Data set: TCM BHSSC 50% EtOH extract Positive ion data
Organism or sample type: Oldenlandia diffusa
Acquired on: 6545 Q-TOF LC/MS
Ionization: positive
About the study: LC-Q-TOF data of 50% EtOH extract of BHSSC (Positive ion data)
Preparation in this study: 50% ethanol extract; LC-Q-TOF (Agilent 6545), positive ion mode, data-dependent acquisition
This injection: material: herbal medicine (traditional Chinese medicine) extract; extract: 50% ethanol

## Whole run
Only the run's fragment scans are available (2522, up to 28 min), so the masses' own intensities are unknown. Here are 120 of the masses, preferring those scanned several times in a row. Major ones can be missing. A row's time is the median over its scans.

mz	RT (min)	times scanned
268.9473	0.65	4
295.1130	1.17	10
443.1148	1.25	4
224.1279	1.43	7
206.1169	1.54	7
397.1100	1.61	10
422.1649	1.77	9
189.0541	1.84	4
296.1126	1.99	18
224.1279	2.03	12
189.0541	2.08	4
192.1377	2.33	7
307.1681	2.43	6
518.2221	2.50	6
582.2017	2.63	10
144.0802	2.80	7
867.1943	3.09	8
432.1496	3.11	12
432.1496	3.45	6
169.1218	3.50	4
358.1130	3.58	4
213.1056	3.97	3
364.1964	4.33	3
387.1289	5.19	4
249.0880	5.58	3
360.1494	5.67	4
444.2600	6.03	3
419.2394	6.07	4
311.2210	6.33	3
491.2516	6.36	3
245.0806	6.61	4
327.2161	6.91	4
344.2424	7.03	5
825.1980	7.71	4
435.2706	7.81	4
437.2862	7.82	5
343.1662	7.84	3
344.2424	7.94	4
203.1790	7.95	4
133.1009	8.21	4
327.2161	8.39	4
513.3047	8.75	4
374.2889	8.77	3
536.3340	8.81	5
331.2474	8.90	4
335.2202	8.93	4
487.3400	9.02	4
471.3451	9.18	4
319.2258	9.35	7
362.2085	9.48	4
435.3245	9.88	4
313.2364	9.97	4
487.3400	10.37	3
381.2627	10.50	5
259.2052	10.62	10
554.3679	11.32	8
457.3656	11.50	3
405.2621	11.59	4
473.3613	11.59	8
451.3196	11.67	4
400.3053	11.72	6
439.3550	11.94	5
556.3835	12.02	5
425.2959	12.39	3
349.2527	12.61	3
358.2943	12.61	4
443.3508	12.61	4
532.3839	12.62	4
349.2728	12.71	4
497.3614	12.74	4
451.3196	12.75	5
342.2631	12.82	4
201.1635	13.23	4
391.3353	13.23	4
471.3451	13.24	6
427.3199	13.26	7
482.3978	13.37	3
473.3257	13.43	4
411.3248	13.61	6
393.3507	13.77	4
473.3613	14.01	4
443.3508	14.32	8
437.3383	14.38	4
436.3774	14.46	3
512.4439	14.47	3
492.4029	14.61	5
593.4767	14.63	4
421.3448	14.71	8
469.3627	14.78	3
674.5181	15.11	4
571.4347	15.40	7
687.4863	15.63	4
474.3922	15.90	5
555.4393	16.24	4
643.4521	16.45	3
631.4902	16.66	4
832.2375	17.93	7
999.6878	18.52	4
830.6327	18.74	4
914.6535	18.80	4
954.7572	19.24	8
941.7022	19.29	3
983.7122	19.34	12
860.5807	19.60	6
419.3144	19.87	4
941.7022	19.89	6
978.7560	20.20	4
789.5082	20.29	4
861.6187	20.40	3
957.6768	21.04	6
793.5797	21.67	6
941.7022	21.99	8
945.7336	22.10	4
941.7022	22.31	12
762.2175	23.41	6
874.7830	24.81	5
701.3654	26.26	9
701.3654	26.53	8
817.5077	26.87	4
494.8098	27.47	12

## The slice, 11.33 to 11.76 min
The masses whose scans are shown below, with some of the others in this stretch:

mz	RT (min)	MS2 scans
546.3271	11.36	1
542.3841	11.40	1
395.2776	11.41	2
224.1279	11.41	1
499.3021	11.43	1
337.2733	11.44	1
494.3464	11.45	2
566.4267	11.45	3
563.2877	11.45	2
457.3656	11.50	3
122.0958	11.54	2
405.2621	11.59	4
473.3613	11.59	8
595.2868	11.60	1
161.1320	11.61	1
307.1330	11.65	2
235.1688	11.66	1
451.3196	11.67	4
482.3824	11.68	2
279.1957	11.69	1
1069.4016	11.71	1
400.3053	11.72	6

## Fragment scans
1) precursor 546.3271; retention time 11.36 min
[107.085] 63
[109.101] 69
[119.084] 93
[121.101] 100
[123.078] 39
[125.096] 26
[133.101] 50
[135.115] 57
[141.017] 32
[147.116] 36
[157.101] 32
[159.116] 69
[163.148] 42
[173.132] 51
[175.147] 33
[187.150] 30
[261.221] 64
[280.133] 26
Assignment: Small ions: 173.132 C13H17+, 163.148 C12H19+, 159.116 C12H15+, 157.101 C12H13+. Ranked ion formulas (unconfirmed): C27H48NO10+ 0.50.

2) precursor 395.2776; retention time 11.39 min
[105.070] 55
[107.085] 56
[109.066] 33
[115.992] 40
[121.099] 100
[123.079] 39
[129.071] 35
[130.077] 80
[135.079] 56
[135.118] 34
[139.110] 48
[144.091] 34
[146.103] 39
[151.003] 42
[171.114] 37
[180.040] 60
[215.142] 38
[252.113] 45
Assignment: Best ion formula, uncertain: C23H39O5+.

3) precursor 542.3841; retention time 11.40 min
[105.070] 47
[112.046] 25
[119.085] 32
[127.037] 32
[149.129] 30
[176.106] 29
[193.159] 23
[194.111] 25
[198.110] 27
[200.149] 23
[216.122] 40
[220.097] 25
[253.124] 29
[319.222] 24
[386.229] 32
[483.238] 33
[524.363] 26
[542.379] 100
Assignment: Small ions: 119.085 C9H11+, 105.070 C8H9+.

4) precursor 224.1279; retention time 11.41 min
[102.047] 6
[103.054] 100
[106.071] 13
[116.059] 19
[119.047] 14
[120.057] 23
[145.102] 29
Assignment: Best ion formula, uncertain: C12H18NO3+. Estimated probability 0.76.
Fragment ions: 103.054 = C8H7+; 145.102 = C11H13+

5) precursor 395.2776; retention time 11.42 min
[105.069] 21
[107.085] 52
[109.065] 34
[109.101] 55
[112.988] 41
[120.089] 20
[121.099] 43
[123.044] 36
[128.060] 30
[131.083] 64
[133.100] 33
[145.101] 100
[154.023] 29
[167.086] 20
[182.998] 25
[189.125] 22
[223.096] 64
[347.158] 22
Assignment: Best ion formula, uncertain: C23H39O5+. Estimated probability 0.66.
Fragment ions: 105.069 = C8H9+; 107.085 = C8H11+; 109.065 = C7H9O+; 109.101 = C8H13+; 123.044 = C7H7O2+; 145.101 = C11H13+; 167.086 = C13H11+; 223.096 = C12H15O4+
Candidates for C23H38O5 [M+H]+, with the chance of each: Gemeprost, CCCCC(C)(C)C(O)C=CC1C(O)CC(=O)C1CCCCC=CC(=O)OC: 0.31; Butaprost (free acid), CCCC1(C(O)CC=CC2C(O)CC(=O)C2CCCCCCC(=O)O)CCC1: 0.04; none of these: 0.65

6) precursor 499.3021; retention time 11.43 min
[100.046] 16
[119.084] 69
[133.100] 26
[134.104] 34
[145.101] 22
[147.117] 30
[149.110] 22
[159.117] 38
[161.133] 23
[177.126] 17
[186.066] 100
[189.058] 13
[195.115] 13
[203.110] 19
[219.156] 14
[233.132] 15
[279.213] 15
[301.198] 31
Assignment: Best ion formula, uncertain: C28H44NaO6+. Another ion of the same compound would help confirm this. Estimated probability 0.81.
Fragment ions: 119.084 = C9H11+; 145.101 = C11H13+; 147.117 = C11H15+; 159.117 = C12H15+; 177.126 = C12H17O+; 233.132 = C18H17+

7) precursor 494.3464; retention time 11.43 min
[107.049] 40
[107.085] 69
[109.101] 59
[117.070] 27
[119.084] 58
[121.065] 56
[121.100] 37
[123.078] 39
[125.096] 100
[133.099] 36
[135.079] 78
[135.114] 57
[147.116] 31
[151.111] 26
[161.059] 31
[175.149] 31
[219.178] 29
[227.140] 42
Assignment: Best ion formula, uncertain: C28H48NO6+. Estimated probability 0.83.
Fragment ions: 107.049 = C7H7O+; 107.085 = C8H11+; 109.101 = C8H13+; 117.070 = C9H9+; 119.084 = C9H11+; 121.065 = C8H9O+; 125.096 = C8H13O+; 135.079 = C9H11O+; 147.116 = C11H15+; 151.111 = C10H15O+; 161.059 = C10H9O2+; 175.149 = C13H19+

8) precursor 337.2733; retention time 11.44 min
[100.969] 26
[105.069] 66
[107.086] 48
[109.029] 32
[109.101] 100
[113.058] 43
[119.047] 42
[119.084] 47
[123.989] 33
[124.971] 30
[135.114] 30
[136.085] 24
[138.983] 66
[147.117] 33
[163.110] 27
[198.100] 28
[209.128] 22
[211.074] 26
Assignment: The ion is C21H37O3+. Some main peaks are unassigned, so the spectrum may be mixed.

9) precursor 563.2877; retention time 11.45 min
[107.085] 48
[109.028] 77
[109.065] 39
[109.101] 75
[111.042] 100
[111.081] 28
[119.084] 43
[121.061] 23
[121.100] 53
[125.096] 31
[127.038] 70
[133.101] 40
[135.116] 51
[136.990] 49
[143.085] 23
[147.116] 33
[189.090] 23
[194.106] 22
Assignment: Small ions: 147.116 C11H15+, 109.101 C8H13+.

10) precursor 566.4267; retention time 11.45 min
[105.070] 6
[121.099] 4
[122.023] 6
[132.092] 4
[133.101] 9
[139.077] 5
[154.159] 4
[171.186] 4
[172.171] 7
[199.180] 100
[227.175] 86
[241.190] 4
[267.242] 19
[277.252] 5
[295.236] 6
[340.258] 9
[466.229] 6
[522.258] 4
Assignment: Best ion formula, uncertain: C30H56N5O5+. Estimated probability 0.55. Class: Carboxylic acids and derivatives.
Fragment ions: 105.070 = C8H9+; 122.023 = C6H4NO2+; 171.186 = C10H23N2+; 199.180 = C11H23N2O+; 227.175 = C12H23N2O2+; 241.190 = C13H25N2O2+; 267.242 = C16H31N2O+; 277.252 = C19H33O+; 295.236 = C17H31N2O2+; 340.258 = C18H34N3O3+
Candidates for C30H55N5O5 [M+H]+, with the chance of each: Cyclo-(L-Ile-Leu-Leu-Leu-Leu), CCC(C)C1NC(=O)C(CC(C)C)NC(=O)C(CC(C)C)NC(=O)C(CC(C)C)NC(=O)C(CC(C)C)NC1=O: 0.12; CC(C)CC1NC(=O)C(CC(C)C)NC(=O)C(CC(C)C)NC(=O)C(CC(C)C)NC(=O)C(CC(C)C)NC1=O: 0.10; Clavatustide C, CCC(C)C1NC(=O)C(CC(C)C)NC(=O)C(CC(C)C)NC(=O)C(CC(C)C)NC(=O)C(C(C)CC)NC1=O: 0.07; Viscumamide, CCC(C)C1NC(=O)C(CC(C)C)NC(=O)C(C(C)CC)NC(=O)C(CC(C)C)NC(=O)C(CC(C)C)NC1=O: 0.05; CCC(C)C1NC(=O)C(C(C)C)NC(=O)C(CC(C)C)N(C)C(=O)C(C(C)C)NC(=O)C(C(C)CC)N(C)C1=O (in silico): 0.04; none of these: 0.62

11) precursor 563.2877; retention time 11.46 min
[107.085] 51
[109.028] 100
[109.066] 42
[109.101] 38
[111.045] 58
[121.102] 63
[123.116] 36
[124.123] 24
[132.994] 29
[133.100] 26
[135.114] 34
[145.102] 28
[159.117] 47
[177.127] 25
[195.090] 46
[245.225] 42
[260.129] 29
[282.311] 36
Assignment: Small ions: 159.117 C12H15+, 145.102 C11H13+, 123.116 C9H15+, 109.101 C8H13+.

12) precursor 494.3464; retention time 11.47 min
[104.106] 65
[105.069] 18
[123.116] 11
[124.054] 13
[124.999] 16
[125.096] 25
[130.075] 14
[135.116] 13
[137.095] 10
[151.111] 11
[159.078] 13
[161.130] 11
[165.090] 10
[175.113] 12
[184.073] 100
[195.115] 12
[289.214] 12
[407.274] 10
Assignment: Small ions: 123.116 C9H15+, 105.069 C8H9+, 104.106 C5H14NO+.

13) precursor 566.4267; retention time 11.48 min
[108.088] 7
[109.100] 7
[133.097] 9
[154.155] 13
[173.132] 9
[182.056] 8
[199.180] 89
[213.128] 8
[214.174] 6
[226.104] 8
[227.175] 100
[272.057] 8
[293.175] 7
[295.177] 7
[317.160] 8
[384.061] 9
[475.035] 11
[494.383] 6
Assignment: Small ions: 173.132 C13H17+.

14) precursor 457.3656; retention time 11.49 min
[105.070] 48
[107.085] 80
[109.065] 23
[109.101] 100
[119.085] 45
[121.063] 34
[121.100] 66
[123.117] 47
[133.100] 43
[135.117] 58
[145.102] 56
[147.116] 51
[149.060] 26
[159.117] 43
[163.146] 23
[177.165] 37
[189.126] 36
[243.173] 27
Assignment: The ion is C30H49O3+. Estimated probability 0.96.
Fragment ions: 105.070 = C8H9+; 107.085 = C8H11+; 109.065 = C7H9O+; 109.101 = C8H13+; 119.085 = C9H11+; 123.117 = C9H15+; 135.117 = C10H15+; 145.102 = C11H13+; 147.116 = C11H15+; 149.060 = C9H9O2+; 159.117 = C12H15+; 177.165 = C13H21+; 189.126 = C13H17O+; 243.173 = C17H23O+

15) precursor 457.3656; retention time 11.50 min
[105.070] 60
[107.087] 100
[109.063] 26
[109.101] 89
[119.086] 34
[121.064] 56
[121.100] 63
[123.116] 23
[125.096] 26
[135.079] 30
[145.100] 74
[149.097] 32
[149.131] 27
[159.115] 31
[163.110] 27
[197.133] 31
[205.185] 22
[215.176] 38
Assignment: The ion is C30H49O3+. Estimated probability 0.99.
Fragment ions: 105.070 = C8H9+; 109.063 = C7H9O+; 109.101 = C8H13+; 119.086 = C9H11+; 121.064 = C8H9O+; 123.116 = C9H15+; 125.096 = C8H13O+; 135.079 = C9H11O+; 145.100 = C11H13+; 149.131 = C11H17+; 159.115 = C12H15+; 163.110 = C11H15O+; 197.133 = C15H17+

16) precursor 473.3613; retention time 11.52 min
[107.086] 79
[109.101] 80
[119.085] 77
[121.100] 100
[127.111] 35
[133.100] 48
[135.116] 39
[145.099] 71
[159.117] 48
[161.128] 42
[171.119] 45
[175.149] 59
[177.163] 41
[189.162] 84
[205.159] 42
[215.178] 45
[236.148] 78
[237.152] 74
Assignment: Ion C30H49O4+, likely [M+H]+ of C30H48O4; structure open. Estimated probability 0.84.
Fragment ions: 107.086 = C8H11+; 109.101 = C8H13+; 119.085 = C9H11+; 127.111 = C8H15O+; 135.116 = C10H15+; 145.099 = C11H13+; 159.117 = C12H15+; 177.163 = C13H21+; 189.162 = C14H21+; 205.159 = C14H21O+; 215.178 = C16H23+
Candidates for C30H48O4 [M+H]+, with the chance of each: Hederagenin, CC1(C)CCC2(C(=O)O)CCC3(C)C(=CCC4C5(C)CCC(O)C(C)(CO)C5CCC43C)C2C1: 0.16; Maslinic acid, CC1(C)CCC2(C(=O)O)CCC3(C)C(=CCC4C5(C)CC(O)C(O)C(C)(C)C5CCC43C)C2C1: 0.06; Corosolic acid, CC1CCC2(C(=O)O)CCC3(C)C(=CCC4C5(C)CC(O)C(O)C(C)(C)C5CCC43C)C2C1C: 0.04; CC1CCC2(C=O)CCC3(C)C(=CCC4C5(C)CC(O)C(O)C(C)(C)C5CCC43C)C2C1(C)O: 0.04; Echinocystic acid, CC1(C)CCC2(C(=O)O)C(O)CC3(C)C(=CCC4C5(C)CCC(O)C(C)(C)C5CCC43C)C2C1: 0.03; none of these: 0.67

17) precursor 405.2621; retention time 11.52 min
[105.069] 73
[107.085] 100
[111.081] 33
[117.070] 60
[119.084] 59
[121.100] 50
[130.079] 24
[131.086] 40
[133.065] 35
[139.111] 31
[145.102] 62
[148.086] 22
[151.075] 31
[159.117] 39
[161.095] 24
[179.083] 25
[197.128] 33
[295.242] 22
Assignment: Best ion formula, uncertain: C24H37O5+. Estimated probability 0.81.
Fragment ions: 105.069 = C8H9+; 107.085 = C8H11+; 111.081 = C7H11O+; 117.070 = C9H9+; 119.084 = C9H11+; 131.086 = C10H11+; 133.065 = C9H9O+; 139.111 = C9H15O+; 145.102 = C11H13+; 151.075 = C9H11O2+; 159.117 = C12H15+; 161.095 = C11H13O+; 179.083 = C14H11+; 295.242 = C22H31+

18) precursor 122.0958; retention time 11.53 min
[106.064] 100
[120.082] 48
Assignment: Ion C8H12N+, likely [M+H]+ of C8H11N; structure open. Estimated probability 0.82.
Fragment ions: 106.064 = C7H8N+
Candidates for C8H11N [M+H]+, with the chance of each: N,N-Dimethylaniline, CN(C)c1ccccc1: 0.06; 5-Ethyl-2-methylpyridine, CCc1ccc(C)nc1: 0.06; none of these: 0.88

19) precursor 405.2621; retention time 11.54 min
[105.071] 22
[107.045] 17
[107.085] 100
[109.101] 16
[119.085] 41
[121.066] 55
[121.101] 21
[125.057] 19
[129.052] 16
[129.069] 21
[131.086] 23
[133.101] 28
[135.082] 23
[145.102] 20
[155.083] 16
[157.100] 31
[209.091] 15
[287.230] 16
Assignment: Ion C22H38NaO5+, likely [M+Na]+ of C22H38O5; structure open. Another ion of the same compound would help confirm this. Estimated probability 0.80.
Fragment ions: 105.071 = C8H9+; 107.045 = C5H8NaO+; 107.085 = C8H11+; 109.101 = C8H13+; 119.085 = C9H11+; 121.066 = C8H9O+; 125.057 = C5H10NaO2+; 129.052 = C4H10NaO3+; 129.069 = C10H9+; 131.086 = C10H11+; 145.102 = C11H13+; 157.100 = C12H13+

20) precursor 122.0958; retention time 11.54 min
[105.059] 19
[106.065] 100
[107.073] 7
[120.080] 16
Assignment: Ion C8H12N+, likely [M+H]+ of C8H11N; structure open. Estimated probability 0.97. Class: Pyridines and derivatives.
Fragment ions: 106.065 = C7H8N+
Candidates for C8H11N [M+H]+, with the chance of each: 2,4,6-Trimethylpyridine, Cc1cc(C)nc(C)c1: 0.12; 2,4,5-trimethylpyridine, Cc1cc(C)c(C)cn1: 0.03; 2,3,6-trimethylpyridine, Cc1ccc(C)c(C)n1: 0.03; 2,3,4-trimethylpyridine, Cc1ccnc(C)c1C: 0.03; 2,3,5-Trimethylpyridine, Cc1cnc(C)c(C)c1: 0.03; none of these: 0.76

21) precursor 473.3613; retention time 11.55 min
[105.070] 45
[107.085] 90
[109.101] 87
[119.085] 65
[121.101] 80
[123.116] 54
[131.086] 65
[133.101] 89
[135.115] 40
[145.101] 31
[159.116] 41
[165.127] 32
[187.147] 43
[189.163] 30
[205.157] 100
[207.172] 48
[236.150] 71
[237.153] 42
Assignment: Likely Corosolic acid, CC1CCC2(C(=O)O)CCC3(C)C(=CCC4C5(C)CC(O)C(O)C(C)(C)C5CCC43C)C2C1C or a close isomer (C30H48O4, [M+H]+). Estimated probability 0.80.
Fragment ions: 105.070 = C8H9+; 107.085 = C8H11+; 109.101 = C8H13+; 119.085 = C9H11+; 123.116 = C9H15+; 131.086 = C10H11+; 135.115 = C10H15+; 145.101 = C11H13+; 159.116 = C12H15+; 165.127 = C11H17O+; 187.147 = C14H19+; 189.163 = C14H21+; 205.157 = C14H21O+
Candidates for C30H48O4 [M+H]+, with the chance of each: Corosolic acid, CC1CCC2(C(=O)O)CCC3(C)C(=CCC4C5(C)CC(O)C(O)C(C)(C)C5CCC43C)C2C1C: 0.45; Maslinic acid, CC1(C)CCC2(C(=O)O)CCC3(C)C(=CCC4C5(C)CC(O)C(O)C(C)(C)C5CCC43C)C2C1: 0.13; Hederagenin, CC1(C)CCC2(C(=O)O)CCC3(C)C(=CCC4C5(C)CCC(O)C(C)(CO)C5CCC43C)C2C1: 0.06; 24-hydroxyursolic acid, CC1CCC2(C(=O)O)CCC3(C)C(=CCC4C5(C)CCC(O)C(C)(CO)C5CCC43C)C2C1C: 0.03; none of these: 0.33

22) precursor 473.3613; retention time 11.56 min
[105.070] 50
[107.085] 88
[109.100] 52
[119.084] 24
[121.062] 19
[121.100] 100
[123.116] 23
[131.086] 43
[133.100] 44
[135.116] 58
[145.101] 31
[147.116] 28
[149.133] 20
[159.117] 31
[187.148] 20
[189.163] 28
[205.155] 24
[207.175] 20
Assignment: Ion C30H49O4+, likely [M+H]+ of C30H48O4; structure open. Estimated probability 0.84.
Fragment ions: 105.070 = C8H9+; 107.085 = C8H11+; 109.100 = C8H13+; 119.084 = C9H11+; 123.116 = C9H15+; 131.086 = C10H11+; 135.116 = C10H15+; 145.101 = C11H13+; 147.116 = C11H15+; 149.133 = C11H17+; 159.117 = C12H15+; 187.148 = C14H19+; 189.163 = C14H21+; 207.175 = C14H23O+
Candidates for C30H48O4 [M+H]+, with the chance of each: Pomolic acid, CC1CCC2(C(=O)O)CCC3(C)C(=CCC4C5(C)CCC(O)C(C)(C)C5CCC43C)C2C1(C)O: 0.16; Hederagenin, CC1(C)CCC2(C(=O)O)CCC3(C)C(=CCC4C5(C)CCC(O)C(C)(CO)C5CCC43C)C2C1: 0.12; Corosolic acid, CC1CCC2(C(=O)O)CCC3(C)C(=CCC4C5(C)CC(O)C(O)C(C)(C)C5CCC43C)C2C1C: 0.09; mesembryanthemoidigenic acid, CC1(CO)CCC2(C(=O)O)CCC3(C)C(=CCC4C5(C)CCC(O)C(C)(C)C5CCC43C)C2C1: 0.08; Maslinic acid, CC1(C)CCC2(C(=O)O)CCC3(C)C(=CCC4C5(C)CC(O)C(O)C(C)(C)C5CCC43C)C2C1: 0.08; none of these: 0.47

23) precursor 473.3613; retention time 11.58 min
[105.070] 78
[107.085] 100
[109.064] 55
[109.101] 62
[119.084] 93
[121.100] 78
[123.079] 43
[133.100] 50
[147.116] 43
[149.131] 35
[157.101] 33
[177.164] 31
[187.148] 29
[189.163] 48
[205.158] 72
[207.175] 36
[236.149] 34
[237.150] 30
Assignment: Ion C30H49O4+, likely [M+H]+ of C30H48O4; structure open. Estimated probability 0.76.
Fragment ions: 105.070 = C8H9+; 107.085 = C8H11+; 109.064 = C7H9O+; 109.101 = C8H13+; 119.084 = C9H11+; 123.079 = C8H11O+; 147.116 = C11H15+; 149.131 = C11H17+; 157.101 = C12H13+; 177.164 = C13H21+; 187.148 = C14H19+; 189.163 = C14H21+; 205.158 = C14H21O+; 207.175 = C14H23O+; 237.150 = C14H21O3+

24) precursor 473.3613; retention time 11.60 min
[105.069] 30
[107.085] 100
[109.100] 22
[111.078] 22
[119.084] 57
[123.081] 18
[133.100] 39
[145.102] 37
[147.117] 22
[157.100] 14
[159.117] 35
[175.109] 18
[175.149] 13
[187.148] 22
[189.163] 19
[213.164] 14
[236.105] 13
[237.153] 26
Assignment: Ion C30H49O4+, likely [M+H]+ of C30H48O4; structure open. Estimated probability 0.83.
Fragment ions: 105.069 = C8H9+; 107.085 = C8H11+; 109.100 = C8H13+; 119.084 = C9H11+; 123.081 = C8H11O+; 145.102 = C11H13+; 147.117 = C11H15+; 157.100 = C12H13+; 159.117 = C12H15+; 175.149 = C13H19+; 187.148 = C14H19+; 189.163 = C14H21+; 213.164 = C16H21+

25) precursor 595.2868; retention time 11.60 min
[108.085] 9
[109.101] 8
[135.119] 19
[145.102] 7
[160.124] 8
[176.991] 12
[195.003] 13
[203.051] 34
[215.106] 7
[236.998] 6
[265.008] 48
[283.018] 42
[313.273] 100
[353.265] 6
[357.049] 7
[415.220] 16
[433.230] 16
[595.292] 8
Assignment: Probably LPI 16:0, C25H49O12P, as [M+Na]+. Estimated probability 0.79.
Fragment ions: 109.101 = C8H13+; 145.102 = C11H13+; 176.991 = C3H7NaO5P+; 203.051 = C6H12NaO6+; 215.106 = C14H15O2+; 313.273 = C19H37O3+; 415.220 = C19H37NaO6P+; 433.230 = C19H39NaO7P+

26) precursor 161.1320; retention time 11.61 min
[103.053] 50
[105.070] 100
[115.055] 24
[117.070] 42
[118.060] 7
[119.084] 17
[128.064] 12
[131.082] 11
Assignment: The ion is C12H17+. Estimated probability 1.00.
Fragment ions: 103.053 = C8H7+; 105.070 = C8H9+; 117.070 = C9H9+; 119.084 = C9H11+

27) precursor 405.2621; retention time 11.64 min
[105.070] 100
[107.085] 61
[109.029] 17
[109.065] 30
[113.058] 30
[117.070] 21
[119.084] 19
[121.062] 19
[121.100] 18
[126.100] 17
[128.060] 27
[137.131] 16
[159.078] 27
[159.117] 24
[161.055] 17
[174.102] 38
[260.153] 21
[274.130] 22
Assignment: Ion C22H38NaO5+, likely [M+Na]+ of C22H38O5; structure open. Another ion of the same compound would help confirm this. Estimated probability 0.80.
Fragment ions: 105.070 = C8H9+; 107.085 = C8H11+; 109.029 = C6H5O2+; 109.065 = C7H9O+; 113.058 = C6H9O2+; 117.070 = C9H9+; 121.062 = C6H10NaO+; 137.131 = C10H17+; 159.078 = C9H12NaO+; 159.117 = C12H15+

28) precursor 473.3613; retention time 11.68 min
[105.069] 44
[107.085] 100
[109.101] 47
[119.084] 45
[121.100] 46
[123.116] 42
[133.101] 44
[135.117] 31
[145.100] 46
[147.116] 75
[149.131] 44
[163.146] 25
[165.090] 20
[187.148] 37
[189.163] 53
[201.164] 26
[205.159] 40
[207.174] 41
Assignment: Ion C30H49O4+, likely [M+H]+ of C30H48O4; structure open. Estimated probability 0.84.
Fragment ions: 105.069 = C8H9+; 107.085 = C8H11+; 109.101 = C8H13+; 119.084 = C9H11+; 123.116 = C9H15+; 135.117 = C10H15+; 145.100 = C11H13+; 147.116 = C11H15+; 149.131 = C11H17+; 165.090 = C10H13O2+; 187.148 = C14H19+; 189.163 = C14H21+; 201.164 = C15H21+; 205.159 = C14H21O+; 207.174 = C14H23O+
Candidates for C30H48O4 [M+H]+, with the chance of each: Maslinic acid, CC1(C)CCC2(C(=O)O)CCC3(C)C(=CCC4C5(C)CC(O)C(O)C(C)(C)C5CCC43C)C2C1: 0.16; Hederagenin, CC1(C)CCC2(C(=O)O)CCC3(C)C(=CCC4C5(C)CCC(O)C(C)(CO)C5CCC43C)C2C1: 0.11; alphitolic acid, C=C(C)C1CCC2(C(=O)O)CCC3(C)C(CCC4C5(C)CC(O)C(O)C(C)(C)C5CCC43C)C12: 0.06; Echinocystic acid, CC1(C)CCC2(C(=O)O)C(O)CC3(C)C(=CCC4C5(C)CCC(O)C(C)(C)C5CCC43C)C2C1: 0.05; none of these: 0.62

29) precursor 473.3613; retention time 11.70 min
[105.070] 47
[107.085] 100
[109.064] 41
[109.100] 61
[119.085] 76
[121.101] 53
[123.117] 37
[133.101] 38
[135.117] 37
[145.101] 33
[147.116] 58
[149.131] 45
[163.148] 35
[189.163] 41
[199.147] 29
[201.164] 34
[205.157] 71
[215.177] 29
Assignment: Ion C30H49O4+, likely [M+H]+ of C30H48O4; structure open. Estimated probability 0.71.
Fragment ions: 105.070 = C8H9+; 107.085 = C8H11+; 109.064 = C7H9O+; 109.100 = C8H13+; 119.085 = C9H11+; 123.117 = C9H15+; 135.117 = C10H15+; 145.101 = C11H13+; 147.116 = C11H15+; 149.131 = C11H17+; 163.148 = C12H19+; 189.163 = C14H21+; 199.147 = C15H19+; 201.164 = C15H21+; 205.157 = C14H21O+; 215.177 = C16H23+

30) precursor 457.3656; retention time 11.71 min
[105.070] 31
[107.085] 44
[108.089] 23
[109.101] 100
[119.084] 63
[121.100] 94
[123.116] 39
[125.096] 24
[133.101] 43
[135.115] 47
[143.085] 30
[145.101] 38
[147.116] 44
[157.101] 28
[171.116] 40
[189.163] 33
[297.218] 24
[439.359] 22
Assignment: Ion C30H49O3+, likely [M+H]+ of C30H48O3; structure open. Estimated probability 0.81.
Fragment ions: 105.070 = C8H9+; 107.085 = C8H11+; 109.101 = C8H13+; 119.084 = C9H11+; 123.116 = C9H15+; 125.096 = C8H13O+; 135.115 = C10H15+; 143.085 = C11H11+; 145.101 = C11H13+; 147.116 = C11H15+; 157.101 = C12H13+; 171.116 = C13H15+; 189.163 = C14H21+; 297.218 = C21H29O+; 439.359 = C30H47O2+

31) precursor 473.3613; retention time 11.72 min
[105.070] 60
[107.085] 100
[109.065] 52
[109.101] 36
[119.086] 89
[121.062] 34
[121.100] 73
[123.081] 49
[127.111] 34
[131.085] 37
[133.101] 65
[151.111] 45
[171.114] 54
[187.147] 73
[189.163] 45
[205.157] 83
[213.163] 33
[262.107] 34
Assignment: Ion C30H49O4+, likely [M+H]+ of C30H48O4; structure open. Estimated probability 0.71.
Fragment ions: 105.070 = C8H9+; 107.085 = C8H11+; 109.065 = C7H9O+; 109.101 = C8H13+; 119.086 = C9H11+; 123.081 = C8H11O+; 127.111 = C8H15O+; 131.085 = C10H11+; 151.111 = C10H15O+; 187.147 = C14H19+; 189.163 = C14H21+; 205.157 = C14H21O+; 213.163 = C16H21+

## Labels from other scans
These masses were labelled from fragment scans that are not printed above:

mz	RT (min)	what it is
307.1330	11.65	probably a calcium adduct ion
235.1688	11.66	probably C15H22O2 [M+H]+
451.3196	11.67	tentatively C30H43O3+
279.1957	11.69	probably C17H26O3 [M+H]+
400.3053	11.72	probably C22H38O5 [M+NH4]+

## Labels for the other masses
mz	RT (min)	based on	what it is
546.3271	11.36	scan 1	not assigned
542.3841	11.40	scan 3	not assigned
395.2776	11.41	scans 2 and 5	tentatively C23H39O5+
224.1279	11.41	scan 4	tentatively C12H18NO3+
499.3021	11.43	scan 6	tentatively C28H44NaO6+
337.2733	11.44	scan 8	probably C21H37O3+ (the spectrum may be mixed)
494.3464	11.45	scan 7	tentatively C28H48NO6+
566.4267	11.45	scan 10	tentatively C30H56N5O5+
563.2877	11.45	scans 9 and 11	not assigned
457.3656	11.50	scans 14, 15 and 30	probably C30H48O3 [M+H]+
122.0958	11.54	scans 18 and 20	probably C8H11N [M+H]+
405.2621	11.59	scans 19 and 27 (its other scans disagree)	probably C22H38O5 [M+Na]+
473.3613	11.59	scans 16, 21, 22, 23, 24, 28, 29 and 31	likely Corosolic acid or an isomer, C30H48O4 [M+H]+
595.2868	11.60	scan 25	likely LPI 16:0, C25H49O12P [M+Na]+
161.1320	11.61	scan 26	C12H17+
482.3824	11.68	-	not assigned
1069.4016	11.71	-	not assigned